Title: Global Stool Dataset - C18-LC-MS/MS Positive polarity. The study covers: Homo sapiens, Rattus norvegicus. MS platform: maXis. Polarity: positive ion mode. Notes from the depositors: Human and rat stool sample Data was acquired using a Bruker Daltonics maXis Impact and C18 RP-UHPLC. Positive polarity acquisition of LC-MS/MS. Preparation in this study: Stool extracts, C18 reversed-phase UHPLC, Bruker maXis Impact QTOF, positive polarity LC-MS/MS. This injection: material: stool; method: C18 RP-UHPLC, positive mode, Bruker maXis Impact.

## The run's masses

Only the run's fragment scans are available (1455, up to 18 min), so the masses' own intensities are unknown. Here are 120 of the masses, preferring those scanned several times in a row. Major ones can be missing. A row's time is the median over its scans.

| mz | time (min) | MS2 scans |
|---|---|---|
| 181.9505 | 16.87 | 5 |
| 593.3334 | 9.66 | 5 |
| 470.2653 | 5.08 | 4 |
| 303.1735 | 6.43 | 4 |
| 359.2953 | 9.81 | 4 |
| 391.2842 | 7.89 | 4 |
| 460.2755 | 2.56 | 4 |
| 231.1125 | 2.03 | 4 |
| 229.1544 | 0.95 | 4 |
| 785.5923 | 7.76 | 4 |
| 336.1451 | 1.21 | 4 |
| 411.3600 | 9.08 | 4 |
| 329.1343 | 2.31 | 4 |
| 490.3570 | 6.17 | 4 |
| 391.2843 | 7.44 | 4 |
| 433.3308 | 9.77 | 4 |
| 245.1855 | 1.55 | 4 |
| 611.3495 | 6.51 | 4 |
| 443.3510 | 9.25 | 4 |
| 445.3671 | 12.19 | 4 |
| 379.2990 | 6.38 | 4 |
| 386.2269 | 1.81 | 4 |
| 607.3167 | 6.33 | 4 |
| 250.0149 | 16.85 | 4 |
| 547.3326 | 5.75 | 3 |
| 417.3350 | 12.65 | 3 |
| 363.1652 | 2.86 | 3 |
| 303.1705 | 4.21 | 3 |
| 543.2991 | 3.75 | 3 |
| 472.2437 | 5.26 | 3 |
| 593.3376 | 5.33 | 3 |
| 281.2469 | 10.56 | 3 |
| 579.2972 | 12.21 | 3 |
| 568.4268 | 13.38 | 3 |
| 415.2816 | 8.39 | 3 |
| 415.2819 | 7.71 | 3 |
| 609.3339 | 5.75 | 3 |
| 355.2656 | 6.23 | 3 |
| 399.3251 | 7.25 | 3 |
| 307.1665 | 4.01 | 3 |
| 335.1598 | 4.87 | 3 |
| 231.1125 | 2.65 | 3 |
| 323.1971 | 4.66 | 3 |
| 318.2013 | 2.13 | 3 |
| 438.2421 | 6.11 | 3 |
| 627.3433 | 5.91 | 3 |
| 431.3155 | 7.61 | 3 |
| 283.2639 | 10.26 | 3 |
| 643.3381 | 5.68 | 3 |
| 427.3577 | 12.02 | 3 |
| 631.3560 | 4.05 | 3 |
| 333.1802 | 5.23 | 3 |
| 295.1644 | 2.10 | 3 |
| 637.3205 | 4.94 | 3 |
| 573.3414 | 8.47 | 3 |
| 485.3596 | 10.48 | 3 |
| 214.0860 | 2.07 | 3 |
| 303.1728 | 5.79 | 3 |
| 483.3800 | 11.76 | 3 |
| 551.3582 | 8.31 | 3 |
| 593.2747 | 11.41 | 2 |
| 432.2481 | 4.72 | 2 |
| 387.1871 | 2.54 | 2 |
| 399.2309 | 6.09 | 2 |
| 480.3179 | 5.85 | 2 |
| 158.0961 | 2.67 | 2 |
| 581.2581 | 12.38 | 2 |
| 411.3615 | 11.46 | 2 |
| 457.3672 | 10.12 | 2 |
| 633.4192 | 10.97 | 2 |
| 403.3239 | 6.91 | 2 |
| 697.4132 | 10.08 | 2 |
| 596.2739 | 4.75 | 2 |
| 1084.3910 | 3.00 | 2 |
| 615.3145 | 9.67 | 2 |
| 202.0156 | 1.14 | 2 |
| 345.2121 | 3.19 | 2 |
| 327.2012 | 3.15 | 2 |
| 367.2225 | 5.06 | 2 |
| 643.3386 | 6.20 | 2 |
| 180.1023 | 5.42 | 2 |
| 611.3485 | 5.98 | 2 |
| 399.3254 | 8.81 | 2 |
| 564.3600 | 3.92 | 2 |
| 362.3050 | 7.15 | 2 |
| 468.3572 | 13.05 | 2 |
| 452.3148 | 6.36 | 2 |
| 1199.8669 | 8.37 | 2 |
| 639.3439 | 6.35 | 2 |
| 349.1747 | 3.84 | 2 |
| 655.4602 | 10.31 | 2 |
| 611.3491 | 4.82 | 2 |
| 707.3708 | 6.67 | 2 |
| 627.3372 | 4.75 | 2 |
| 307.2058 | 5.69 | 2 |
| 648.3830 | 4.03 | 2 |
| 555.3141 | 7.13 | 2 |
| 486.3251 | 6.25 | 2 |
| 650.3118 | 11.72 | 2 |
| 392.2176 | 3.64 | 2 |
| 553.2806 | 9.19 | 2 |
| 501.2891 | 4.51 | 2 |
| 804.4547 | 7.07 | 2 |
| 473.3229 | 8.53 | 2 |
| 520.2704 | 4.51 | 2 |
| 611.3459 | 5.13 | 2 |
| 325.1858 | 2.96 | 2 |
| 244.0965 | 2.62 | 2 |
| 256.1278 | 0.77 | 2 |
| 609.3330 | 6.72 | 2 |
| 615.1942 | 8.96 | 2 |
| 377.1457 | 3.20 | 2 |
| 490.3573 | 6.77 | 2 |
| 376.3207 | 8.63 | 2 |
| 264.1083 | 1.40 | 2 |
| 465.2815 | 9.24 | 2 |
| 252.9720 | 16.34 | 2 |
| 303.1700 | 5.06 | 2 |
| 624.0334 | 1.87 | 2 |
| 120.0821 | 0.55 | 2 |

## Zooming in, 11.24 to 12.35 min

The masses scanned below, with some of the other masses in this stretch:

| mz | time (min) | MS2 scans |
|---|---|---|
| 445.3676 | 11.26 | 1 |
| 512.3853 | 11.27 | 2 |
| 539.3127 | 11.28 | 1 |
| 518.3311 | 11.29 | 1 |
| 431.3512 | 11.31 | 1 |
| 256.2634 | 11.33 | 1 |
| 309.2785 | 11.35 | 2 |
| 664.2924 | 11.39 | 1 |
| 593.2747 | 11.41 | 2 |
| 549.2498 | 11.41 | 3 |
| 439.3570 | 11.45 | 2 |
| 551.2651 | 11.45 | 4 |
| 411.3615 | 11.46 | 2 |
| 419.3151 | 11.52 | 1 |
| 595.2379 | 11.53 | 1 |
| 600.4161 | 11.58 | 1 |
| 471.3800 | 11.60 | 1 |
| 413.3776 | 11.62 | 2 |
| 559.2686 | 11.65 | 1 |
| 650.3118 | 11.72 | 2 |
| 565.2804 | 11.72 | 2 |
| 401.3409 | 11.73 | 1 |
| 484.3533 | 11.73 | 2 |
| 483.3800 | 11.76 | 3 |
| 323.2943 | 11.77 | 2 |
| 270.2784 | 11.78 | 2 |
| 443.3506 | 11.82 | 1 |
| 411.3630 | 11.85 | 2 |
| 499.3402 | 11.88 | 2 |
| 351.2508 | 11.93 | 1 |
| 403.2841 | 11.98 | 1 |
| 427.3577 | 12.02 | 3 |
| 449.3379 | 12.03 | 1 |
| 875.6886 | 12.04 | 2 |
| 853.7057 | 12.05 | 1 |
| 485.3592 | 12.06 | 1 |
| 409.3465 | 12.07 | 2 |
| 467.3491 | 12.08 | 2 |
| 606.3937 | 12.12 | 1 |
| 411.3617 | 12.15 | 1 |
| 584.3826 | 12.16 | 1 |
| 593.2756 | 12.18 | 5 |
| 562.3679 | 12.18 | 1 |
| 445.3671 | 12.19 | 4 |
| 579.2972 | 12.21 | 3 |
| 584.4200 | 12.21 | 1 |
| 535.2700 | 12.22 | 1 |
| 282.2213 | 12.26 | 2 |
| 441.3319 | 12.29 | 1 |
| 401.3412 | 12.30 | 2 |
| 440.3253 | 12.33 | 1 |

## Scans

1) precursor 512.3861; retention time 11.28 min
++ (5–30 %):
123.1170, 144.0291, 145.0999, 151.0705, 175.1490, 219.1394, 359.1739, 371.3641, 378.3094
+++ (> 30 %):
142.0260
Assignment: Composition C29H55NO4P+; not identified further. This scan alone may not settle the call.
Assigned peaks: 123.1170 = C9H15+

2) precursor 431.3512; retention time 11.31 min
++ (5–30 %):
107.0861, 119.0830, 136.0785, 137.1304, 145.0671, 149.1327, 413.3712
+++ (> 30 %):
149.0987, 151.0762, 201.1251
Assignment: Ion formula probably C28H47O3+. Some main peaks are unassigned, so the spectrum may be mixed.

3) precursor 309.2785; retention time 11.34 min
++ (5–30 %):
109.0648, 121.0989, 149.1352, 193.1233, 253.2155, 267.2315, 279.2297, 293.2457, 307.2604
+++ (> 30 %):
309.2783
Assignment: Composition C20H37O2+; not identified further.

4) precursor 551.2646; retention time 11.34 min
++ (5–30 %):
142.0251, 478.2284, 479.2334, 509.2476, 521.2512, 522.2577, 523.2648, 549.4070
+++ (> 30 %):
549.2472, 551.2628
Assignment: Not annotated.

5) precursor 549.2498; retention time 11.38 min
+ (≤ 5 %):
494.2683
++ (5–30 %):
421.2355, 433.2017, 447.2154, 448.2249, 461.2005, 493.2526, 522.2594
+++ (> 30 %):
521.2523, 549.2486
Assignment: Ion formula probably C33H33N4O4+.
Assigned peaks: 549.2486 = C33H33N4O4+ precursor; 521.2523 = C32H33N4O3+ (loss of CO); 447.2154 = C29H27N4O+; 433.2017 = C28H25N4O+

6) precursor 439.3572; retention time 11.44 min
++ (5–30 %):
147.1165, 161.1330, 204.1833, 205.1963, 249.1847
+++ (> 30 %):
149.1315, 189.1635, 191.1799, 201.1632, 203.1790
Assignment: Composition C30H47O2+; not identified further. Likely class: Prenol lipids.
Assigned peaks: 249.1847 = C16H25O2+; 203.1790 = C15H23+; 201.1632 = C15H21+; 191.1799 = C14H23+; 189.1635 = C14H21+; 161.1330 = C12H17+; 149.1315 = C11H17+; 147.1165 = C11H15+

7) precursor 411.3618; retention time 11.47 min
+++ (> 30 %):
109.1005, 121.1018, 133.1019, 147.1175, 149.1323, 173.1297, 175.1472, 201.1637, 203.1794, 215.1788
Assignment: Ion C29H47O+, likely [M+H]+ of C29H46O; structure open.
Possible structures for C29H46O [M+H]+ (probability): CC1(C)CCC2CCC3(C)C(=CCC4C5(C)CCC(=O)C(C)(C)C5CCC43C)C2C1 0.29; CC1CCC2(C)CCC3(C)C(=CCC4C5(C)CCC(=O)C(C)C5CCC43C)C2C1C 0.03; none of these 0.68
Assigned peaks: 215.1788 = C16H23+; 203.1794 = C15H23+; 201.1637 = C15H21+; 175.1472 = C13H19+; 149.1323 = C11H17+; 133.1019 = C10H13+; 121.1018 = C9H13+; 109.1005 = C8H13+

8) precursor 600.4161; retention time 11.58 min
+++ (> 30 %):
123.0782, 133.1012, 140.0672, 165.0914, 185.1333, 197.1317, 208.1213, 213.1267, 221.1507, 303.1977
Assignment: Low-mass fragments fit 133.1012 C10H13+.

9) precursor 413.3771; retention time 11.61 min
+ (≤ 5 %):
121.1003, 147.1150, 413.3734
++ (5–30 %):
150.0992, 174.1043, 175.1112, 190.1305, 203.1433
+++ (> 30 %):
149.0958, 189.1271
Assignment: Tentatively alpha-Tocopherol, Cc1c(C)c2c(c(C)c1O)CCC(C)(CCCC(C)CCCC(C)CCCC(C)C)O2 or a related isomer (C29H50O2, [M+H-H2O]+). Likely class: Prenol lipids.
Assigned peaks: 413.3734 = C29H49O+ precursor; 203.1433 = C14H19O+; 189.1271 = C13H17O+; 175.1112 = C12H15O+; 149.0958 = C10H13O+; 121.1003 = C9H13+

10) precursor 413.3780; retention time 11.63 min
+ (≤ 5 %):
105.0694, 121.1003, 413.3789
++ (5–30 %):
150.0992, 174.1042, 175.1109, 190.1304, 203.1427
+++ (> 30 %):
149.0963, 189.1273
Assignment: Tentatively alpha-Tocopherol, Cc1c(C)c2c(c(C)c1O)CCC(C)(CCCC(C)CCCC(C)CCCC(C)C)O2 or a related isomer (C29H50O2, [M+H-H2O]+). Likely class: Prenol lipids.
Assigned peaks: 413.3789 = C29H49O+ precursor; 203.1427 = C14H19O+; 189.1273 = C13H17O+; 175.1109 = C12H15O+; 149.0963 = C10H13O+

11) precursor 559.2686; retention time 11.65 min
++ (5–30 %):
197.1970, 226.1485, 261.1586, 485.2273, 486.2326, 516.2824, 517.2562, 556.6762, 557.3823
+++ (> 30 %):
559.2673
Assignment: Precursor loses C2H2O to 517.2562.

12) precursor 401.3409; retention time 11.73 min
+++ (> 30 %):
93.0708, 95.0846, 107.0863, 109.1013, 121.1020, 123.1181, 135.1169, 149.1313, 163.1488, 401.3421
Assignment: Composition C27H45O2+; not identified further.

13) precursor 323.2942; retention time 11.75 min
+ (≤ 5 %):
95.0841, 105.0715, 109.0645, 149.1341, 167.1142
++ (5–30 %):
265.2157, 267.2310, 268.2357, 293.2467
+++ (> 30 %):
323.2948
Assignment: Ion formula probably C21H39O2+.
Assigned peaks: 323.2948 = C21H39O2+ precursor; 293.2467 = C19H33O2+ (loss of C2H6); 267.2310 = C17H31O2+ (loss of C4H8); 265.2157 = C17H29O2+ (loss of C4H10); 109.0645 = C7H9O+

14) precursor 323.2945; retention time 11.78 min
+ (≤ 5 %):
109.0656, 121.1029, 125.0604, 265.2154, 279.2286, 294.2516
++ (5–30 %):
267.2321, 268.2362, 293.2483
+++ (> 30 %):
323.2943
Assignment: Ion formula probably C21H39O2+.

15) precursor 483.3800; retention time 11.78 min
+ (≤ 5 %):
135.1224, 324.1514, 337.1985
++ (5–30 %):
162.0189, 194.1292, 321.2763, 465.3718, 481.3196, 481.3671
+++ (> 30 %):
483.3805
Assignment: Ion formula probably C30H52NaO3+.

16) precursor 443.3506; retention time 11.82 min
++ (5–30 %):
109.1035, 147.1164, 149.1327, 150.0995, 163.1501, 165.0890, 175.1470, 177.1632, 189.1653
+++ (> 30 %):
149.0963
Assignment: Ion formula probably C29H47O3+.
Assigned peaks: 177.1632 = C13H21+; 175.1470 = C13H19+; 149.1327 = C11H17+; 149.0963 = C10H13O+; 147.1164 = C11H15+

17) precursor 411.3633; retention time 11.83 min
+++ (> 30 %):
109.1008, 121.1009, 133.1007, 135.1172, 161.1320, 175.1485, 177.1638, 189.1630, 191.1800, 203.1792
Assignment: Ion C29H47O+, likely [M+H]+ of C29H46O; structure open. Likely class: Prenol lipids.
Possible structures for C29H46O [M+H]+ (probability): CC1(C)CCC2CCC3(C)C(=CCC4C5(C)CCC(=O)C(C)(C)C5CCC43C)C2C1 0.29; CC1CCC2(C)CCC3(C)C(=CCC4C5(C)CCC(=O)C(C)C5CCC43C)C2C1C 0.03; none of these 0.68
Assigned peaks: 203.1792 = C15H23+; 189.1630 = C14H21+; 177.1638 = C13H21+; 175.1485 = C13H19+; 161.1320 = C12H17+; 135.1172 = C10H15+; 133.1007 = C10H13+; 121.1009 = C9H13+; 109.1008 = C8H13+

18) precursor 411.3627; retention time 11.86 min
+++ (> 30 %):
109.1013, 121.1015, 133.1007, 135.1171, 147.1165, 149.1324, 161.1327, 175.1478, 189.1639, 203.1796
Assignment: Ion C29H47O+, likely [M+H]+ of C29H46O; structure open. Likely class: Prenol lipids.
Possible structures for C29H46O [M+H]+ (probability): CC1(C)CCC2CCC3(C)C(=CCC4C5(C)CCC(=O)C(C)(C)C5CCC43C)C2C1 0.29; CC1CCC2(C)CCC3(C)C(=CCC4C5(C)CCC(=O)C(C)C5CCC43C)C2C1C 0.03; none of these 0.68
Assigned peaks: 203.1796 = C15H23+; 189.1639 = C14H21+; 175.1478 = C13H19+; 161.1327 = C12H17+; 149.1324 = C11H17+; 147.1165 = C11H15+; 135.1171 = C10H15+; 133.1007 = C10H13+; 121.1015 = C9H13+; 109.1013 = C8H13+

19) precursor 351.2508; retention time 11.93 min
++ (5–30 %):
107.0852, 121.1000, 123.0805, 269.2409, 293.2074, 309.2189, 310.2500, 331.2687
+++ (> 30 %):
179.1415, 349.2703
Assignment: Low-mass fragments fit 123.0805 C8H11O+, 107.0852 C8H11+.

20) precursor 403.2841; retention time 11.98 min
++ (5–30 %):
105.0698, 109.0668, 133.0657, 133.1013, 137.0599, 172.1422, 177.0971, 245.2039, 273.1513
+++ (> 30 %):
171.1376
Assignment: Ion C25H39O4+, likely [M+H]+ of C25H38O4; structure open.
Assigned peaks: 171.1376 = C10H19O2+; 137.0599 = C8H9O2+; 133.1013 = C10H13+; 105.0698 = C8H9+

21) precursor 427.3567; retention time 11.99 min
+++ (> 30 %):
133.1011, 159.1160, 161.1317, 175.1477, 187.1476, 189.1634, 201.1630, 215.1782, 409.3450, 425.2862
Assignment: Composition C29H47O2+; not identified further.
Assigned peaks: 409.3450 = C29H45O+ (loss of H2O); 215.1782 = C16H23+; 201.1630 = C15H21+; 189.1634 = C14H21+; 187.1476 = C14H19+; 175.1477 = C13H19+; 161.1317 = C12H17+; 159.1160 = C12H15+; 133.1011 = C10H13+

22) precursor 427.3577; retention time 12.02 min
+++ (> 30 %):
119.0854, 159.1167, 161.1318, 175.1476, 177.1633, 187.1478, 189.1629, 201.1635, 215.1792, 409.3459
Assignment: Composition C29H47O2+; not identified further.
Assigned peaks: 409.3459 = C29H45O+ (loss of H2O); 215.1792 = C16H23+; 201.1635 = C15H21+; 189.1629 = C14H21+; 187.1478 = C14H19+; 177.1633 = C13H21+; 175.1476 = C13H19+; 161.1318 = C12H17+; 159.1167 = C12H15+; 119.0854 = C9H11+

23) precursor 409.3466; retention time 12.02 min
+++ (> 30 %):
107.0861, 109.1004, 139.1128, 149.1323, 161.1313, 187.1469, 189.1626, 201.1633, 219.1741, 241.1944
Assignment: Composition C29H45O+; not identified further.
Assigned peaks: 241.1944 = C18H25+; 219.1741 = C15H23O+; 201.1633 = C15H21+; 189.1626 = C14H21+; 187.1469 = C14H19+; 161.1313 = C12H17+; 149.1323 = C11H17+; 109.1004 = C8H13+; 107.0861 = C8H11+

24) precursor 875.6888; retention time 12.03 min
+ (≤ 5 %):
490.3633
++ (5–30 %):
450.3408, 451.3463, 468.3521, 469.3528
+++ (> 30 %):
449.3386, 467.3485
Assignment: Ion formula probably C58H92NaO4+. This ion alone may not settle the call.
Assigned peaks: 467.3485 = C29H48NaO3+; 449.3386 = C29H46NaO2+

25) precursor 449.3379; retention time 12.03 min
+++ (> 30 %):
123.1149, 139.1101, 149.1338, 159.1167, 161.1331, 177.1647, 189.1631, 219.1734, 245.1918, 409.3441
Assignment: Ion formula probably C29H46NaO2+. This ion alone may not settle the call.
Assigned peaks: 219.1734 = C15H23O+; 189.1631 = C14H21+; 159.1167 = C12H15+

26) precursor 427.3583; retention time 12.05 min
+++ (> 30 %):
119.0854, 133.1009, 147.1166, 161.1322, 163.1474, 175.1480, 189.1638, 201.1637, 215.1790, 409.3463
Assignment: Composition C29H47O2+; not identified further.
Assigned peaks: 409.3463 = C29H45O+ (loss of H2O); 215.1790 = C16H23+; 201.1637 = C15H21+; 189.1638 = C14H21+; 175.1480 = C13H19+; 163.1474 = C12H19+; 161.1322 = C12H17+; 147.1166 = C11H15+; 133.1009 = C10H13+; 119.0854 = C9H11+

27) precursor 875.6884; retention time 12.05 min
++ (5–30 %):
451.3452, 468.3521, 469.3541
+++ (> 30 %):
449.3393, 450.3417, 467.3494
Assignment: Ion formula probably C58H92NaO4+. This ion alone may not settle the call.

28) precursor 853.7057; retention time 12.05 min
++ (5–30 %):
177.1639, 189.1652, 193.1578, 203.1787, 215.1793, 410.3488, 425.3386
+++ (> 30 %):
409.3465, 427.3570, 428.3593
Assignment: Ion formula probably C58H93O4+.
Assigned peaks: 427.3570 = C29H47O2+; 409.3465 = C29H45O+; 215.1793 = C16H23+; 203.1787 = C15H23+; 193.1578 = C13H21O+; 177.1639 = C13H21+

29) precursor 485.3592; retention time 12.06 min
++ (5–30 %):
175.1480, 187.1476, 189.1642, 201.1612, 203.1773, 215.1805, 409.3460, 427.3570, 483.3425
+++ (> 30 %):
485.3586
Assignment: Ion formula probably C29H50NaO4+.
Assigned peaks: 485.3586 = C29H50NaO4+ precursor; 427.3570 = C29H47O2+; 409.3460 = C29H45O+; 189.1642 = C14H21+; 187.1476 = C14H19+; 175.1480 = C13H19+

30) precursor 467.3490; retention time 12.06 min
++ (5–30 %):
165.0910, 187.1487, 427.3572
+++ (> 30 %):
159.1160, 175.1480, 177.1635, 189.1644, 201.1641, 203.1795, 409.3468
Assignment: Ion formula probably C29H48NaO3+. This ion alone may not settle the call.
Assigned peaks: 427.3572 = C29H47O2+ (loss of HNaO); 409.3468 = C29H45O+; 203.1795 = C15H23+; 201.1641 = C15H21+; 177.1635 = C13H21+; 175.1480 = C13H19+; 165.0910 = C10H13O2+; 159.1160 = C12H15+

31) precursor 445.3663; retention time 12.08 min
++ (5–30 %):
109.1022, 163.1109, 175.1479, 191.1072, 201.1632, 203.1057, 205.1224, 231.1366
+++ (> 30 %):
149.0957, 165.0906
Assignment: Ion formula probably C29H49O3+. Likely class: Prenol lipids.
Assigned peaks: 231.1366 = C15H19O2+; 205.1224 = C13H17O2+; 203.1057 = C13H15O2+; 201.1632 = C15H21+; 191.1072 = C12H15O2+; 175.1479 = C13H19+; 165.0906 = C10H13O2+; 163.1109 = C11H15O+; 149.0957 = C10H13O+

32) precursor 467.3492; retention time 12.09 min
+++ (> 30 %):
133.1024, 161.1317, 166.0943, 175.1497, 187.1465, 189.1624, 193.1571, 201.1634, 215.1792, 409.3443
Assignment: Composition C29H48NaO3+; not identified further. This ion alone may not settle the call.
Assigned peaks: 215.1792 = C16H23+; 201.1634 = C15H21+; 189.1624 = C14H21+; 161.1317 = C12H17+

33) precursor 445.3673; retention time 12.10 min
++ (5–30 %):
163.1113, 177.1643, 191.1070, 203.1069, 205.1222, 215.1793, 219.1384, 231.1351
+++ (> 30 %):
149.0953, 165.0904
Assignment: Ion C29H49O3+, likely [M+H]+ of C29H48O3; structure open.
Possible structures for C29H48O3 [M+H]+ (probability): Cc1c(C)c2c(c(C)c1O)CC(=O)C(C)(CCCC(C)CCCC(C)CCCC(C)C)O2 0.08; Cc1c(C)c2c(c(C)c1O)CCC(C)(CCCC(C)CCCC(C)CCCC1(C)CO1)O2 (in silico) 0.06; Cc1c(C)c2c(c(C=O)c1O)CCC(C)(CCCC(C)CCCC(C)CCCC(C)C)O2 0.03; none of these 0.83
Assigned peaks: 219.1384 = C14H19O2+; 215.1793 = C16H23+; 205.1222 = C13H17O2+; 203.1069 = C13H15O2+; 191.1070 = C12H15O2+; 177.1643 = C13H21+; 165.0904 = C10H13O2+; 163.1113 = C11H15O+; 149.0953 = C10H13O+

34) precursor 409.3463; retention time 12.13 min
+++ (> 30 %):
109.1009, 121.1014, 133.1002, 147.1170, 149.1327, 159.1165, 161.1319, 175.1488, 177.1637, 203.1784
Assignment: Composition C29H45O+; not identified further.
Assigned peaks: 203.1784 = C15H23+; 177.1637 = C13H21+; 161.1319 = C12H17+; 159.1165 = C12H15+; 149.1327 = C11H17+; 147.1170 = C11H15+; 133.1002 = C10H13+; 121.1014 = C9H13+; 109.1009 = C8H13+

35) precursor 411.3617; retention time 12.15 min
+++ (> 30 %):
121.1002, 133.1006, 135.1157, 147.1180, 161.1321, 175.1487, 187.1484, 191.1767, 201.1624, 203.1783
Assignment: Ion C29H47O+, likely [M+H]+ of C29H46O; structure open.
Possible structures for C29H46O [M+H]+ (probability): CC1(C)CCC2CCC3(C)C(=CCC4C5(C)CCC(=O)C(C)(C)C5CCC43C)C2C1 0.29; CC1CCC2(C)CCC3(C)C(=CCC4C5(C)CCC(=O)C(C)C5CCC43C)C2C1C 0.03; none of these 0.68
Assigned peaks: 203.1783 = C15H23+; 201.1624 = C15H21+; 187.1484 = C14H19+; 175.1487 = C13H19+; 161.1321 = C12H17+; 135.1157 = C10H15+; 133.1006 = C10H13+; 121.1002 = C9H13+

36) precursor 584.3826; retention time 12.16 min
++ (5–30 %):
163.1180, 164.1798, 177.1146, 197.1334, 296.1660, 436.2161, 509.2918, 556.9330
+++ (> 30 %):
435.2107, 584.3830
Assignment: No annotation.

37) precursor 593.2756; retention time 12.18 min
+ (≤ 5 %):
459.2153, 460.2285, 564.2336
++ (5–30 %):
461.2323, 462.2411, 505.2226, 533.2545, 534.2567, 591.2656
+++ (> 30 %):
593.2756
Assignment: Ion formula probably C35H37N4O5+. Likely class: Tetrapyrroles and derivatives.
Assigned peaks: 593.2756 = C35H37N4O5+ precursor; 564.2336 = C33H32N4O5+•; 533.2545 = C33H33N4O3+ (loss of C2H4O2); 505.2226 = C31H29N4O3+ (loss of C4H8O2); 462.2411 = C32H32NO2+; 461.2323 = C30H29N4O+

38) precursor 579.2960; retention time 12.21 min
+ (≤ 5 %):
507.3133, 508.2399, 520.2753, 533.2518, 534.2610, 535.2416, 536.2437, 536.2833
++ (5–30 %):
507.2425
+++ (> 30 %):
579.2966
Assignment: Precursor loses C2H6O to 533.2518.

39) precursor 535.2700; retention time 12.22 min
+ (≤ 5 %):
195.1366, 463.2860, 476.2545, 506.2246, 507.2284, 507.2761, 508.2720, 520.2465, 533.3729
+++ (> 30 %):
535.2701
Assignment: Ion formula probably C33H35N4O3+.

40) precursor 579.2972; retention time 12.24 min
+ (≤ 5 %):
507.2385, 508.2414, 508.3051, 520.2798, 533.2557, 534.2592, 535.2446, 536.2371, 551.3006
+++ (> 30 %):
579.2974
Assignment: Precursor loses CO to 551.3006, C2H6O to 533.2557.

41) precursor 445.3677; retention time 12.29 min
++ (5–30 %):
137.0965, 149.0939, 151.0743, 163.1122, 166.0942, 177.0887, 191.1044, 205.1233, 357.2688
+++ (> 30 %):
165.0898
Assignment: Ion C29H49O3+, likely [M+H]+ of C29H48O3; structure open. Likely class: Prenol lipids.
Assigned peaks: 165.0898 = C10H13O2+; 163.1122 = C11H15O+; 151.0743 = C9H11O2+; 137.0965 = C9H13O+

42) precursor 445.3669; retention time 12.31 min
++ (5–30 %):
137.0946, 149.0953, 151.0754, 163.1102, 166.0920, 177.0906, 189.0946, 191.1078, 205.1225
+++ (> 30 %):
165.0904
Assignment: Ion C29H49O3+, likely [M+H]+ of C29H48O3; structure open. Likely class: Prenol lipids.
Assigned peaks: 205.1225 = C13H17O2+; 177.0906 = C11H13O2+; 165.0904 = C10H13O2+; 151.0754 = C9H11O2+; 149.0953 = C10H13O+

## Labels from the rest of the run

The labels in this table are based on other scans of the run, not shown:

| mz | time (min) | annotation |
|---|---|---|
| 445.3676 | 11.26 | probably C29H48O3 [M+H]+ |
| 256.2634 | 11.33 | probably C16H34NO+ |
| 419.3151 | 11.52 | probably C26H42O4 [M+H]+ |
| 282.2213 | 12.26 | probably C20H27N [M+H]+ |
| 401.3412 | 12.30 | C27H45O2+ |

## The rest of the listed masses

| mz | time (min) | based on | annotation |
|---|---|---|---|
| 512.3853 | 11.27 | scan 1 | probably C29H55NO4P+ |
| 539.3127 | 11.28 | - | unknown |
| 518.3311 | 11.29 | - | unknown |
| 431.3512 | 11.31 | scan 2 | tentatively C28H47O3+ (the spectrum may be mixed) |
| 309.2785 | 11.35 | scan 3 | probably C20H37O2+ |
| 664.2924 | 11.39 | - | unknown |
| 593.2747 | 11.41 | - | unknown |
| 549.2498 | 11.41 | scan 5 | tentatively C33H33N4O4+ |
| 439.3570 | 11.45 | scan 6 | C30H47O2+ |
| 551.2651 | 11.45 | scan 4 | unknown |
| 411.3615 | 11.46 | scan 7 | probably C29H46O [M+H]+ |
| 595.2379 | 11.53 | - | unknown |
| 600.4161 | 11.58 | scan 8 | unknown |
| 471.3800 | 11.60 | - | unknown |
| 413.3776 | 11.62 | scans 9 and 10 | tentatively alpha-Tocopherol or an isomer, C29H50O2 [M+H-H2O]+ |
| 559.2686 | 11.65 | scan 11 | unknown |
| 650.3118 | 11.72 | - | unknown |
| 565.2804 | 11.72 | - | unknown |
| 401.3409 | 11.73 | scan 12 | probably C27H45O2+ |
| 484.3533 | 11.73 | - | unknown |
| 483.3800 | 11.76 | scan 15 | tentatively C30H52NaO3+ |
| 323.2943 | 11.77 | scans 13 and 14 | tentatively C21H39O2+ |
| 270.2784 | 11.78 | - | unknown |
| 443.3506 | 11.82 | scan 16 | tentatively C29H47O3+ |
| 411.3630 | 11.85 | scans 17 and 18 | probably C29H46O [M+H]+ |
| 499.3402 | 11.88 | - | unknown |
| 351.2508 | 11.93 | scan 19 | unknown |
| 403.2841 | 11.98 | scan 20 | probably C25H38O4 [M+H]+ |
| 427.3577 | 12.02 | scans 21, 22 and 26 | C29H47O2+ |
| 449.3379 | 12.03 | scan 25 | tentatively C29H46NaO2+ |
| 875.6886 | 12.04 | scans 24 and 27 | tentatively C58H92NaO4+ |
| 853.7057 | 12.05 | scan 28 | tentatively C58H93O4+ |
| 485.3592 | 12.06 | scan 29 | tentatively C29H50NaO4+ |
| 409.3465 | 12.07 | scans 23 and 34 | C29H45O+ |
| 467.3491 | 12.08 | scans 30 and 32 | tentatively C29H48NaO3+ |
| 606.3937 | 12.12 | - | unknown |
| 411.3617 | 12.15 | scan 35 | probably C29H46O [M+H]+ |
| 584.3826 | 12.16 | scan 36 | unknown |
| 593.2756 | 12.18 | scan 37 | tentatively C35H37N4O5+ |
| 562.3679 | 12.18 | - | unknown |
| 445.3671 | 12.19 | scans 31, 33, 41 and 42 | probably C29H48O3 [M+H]+ |
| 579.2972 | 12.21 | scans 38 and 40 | unknown |
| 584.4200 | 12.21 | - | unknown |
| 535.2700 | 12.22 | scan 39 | tentatively C33H35N4O3+ |
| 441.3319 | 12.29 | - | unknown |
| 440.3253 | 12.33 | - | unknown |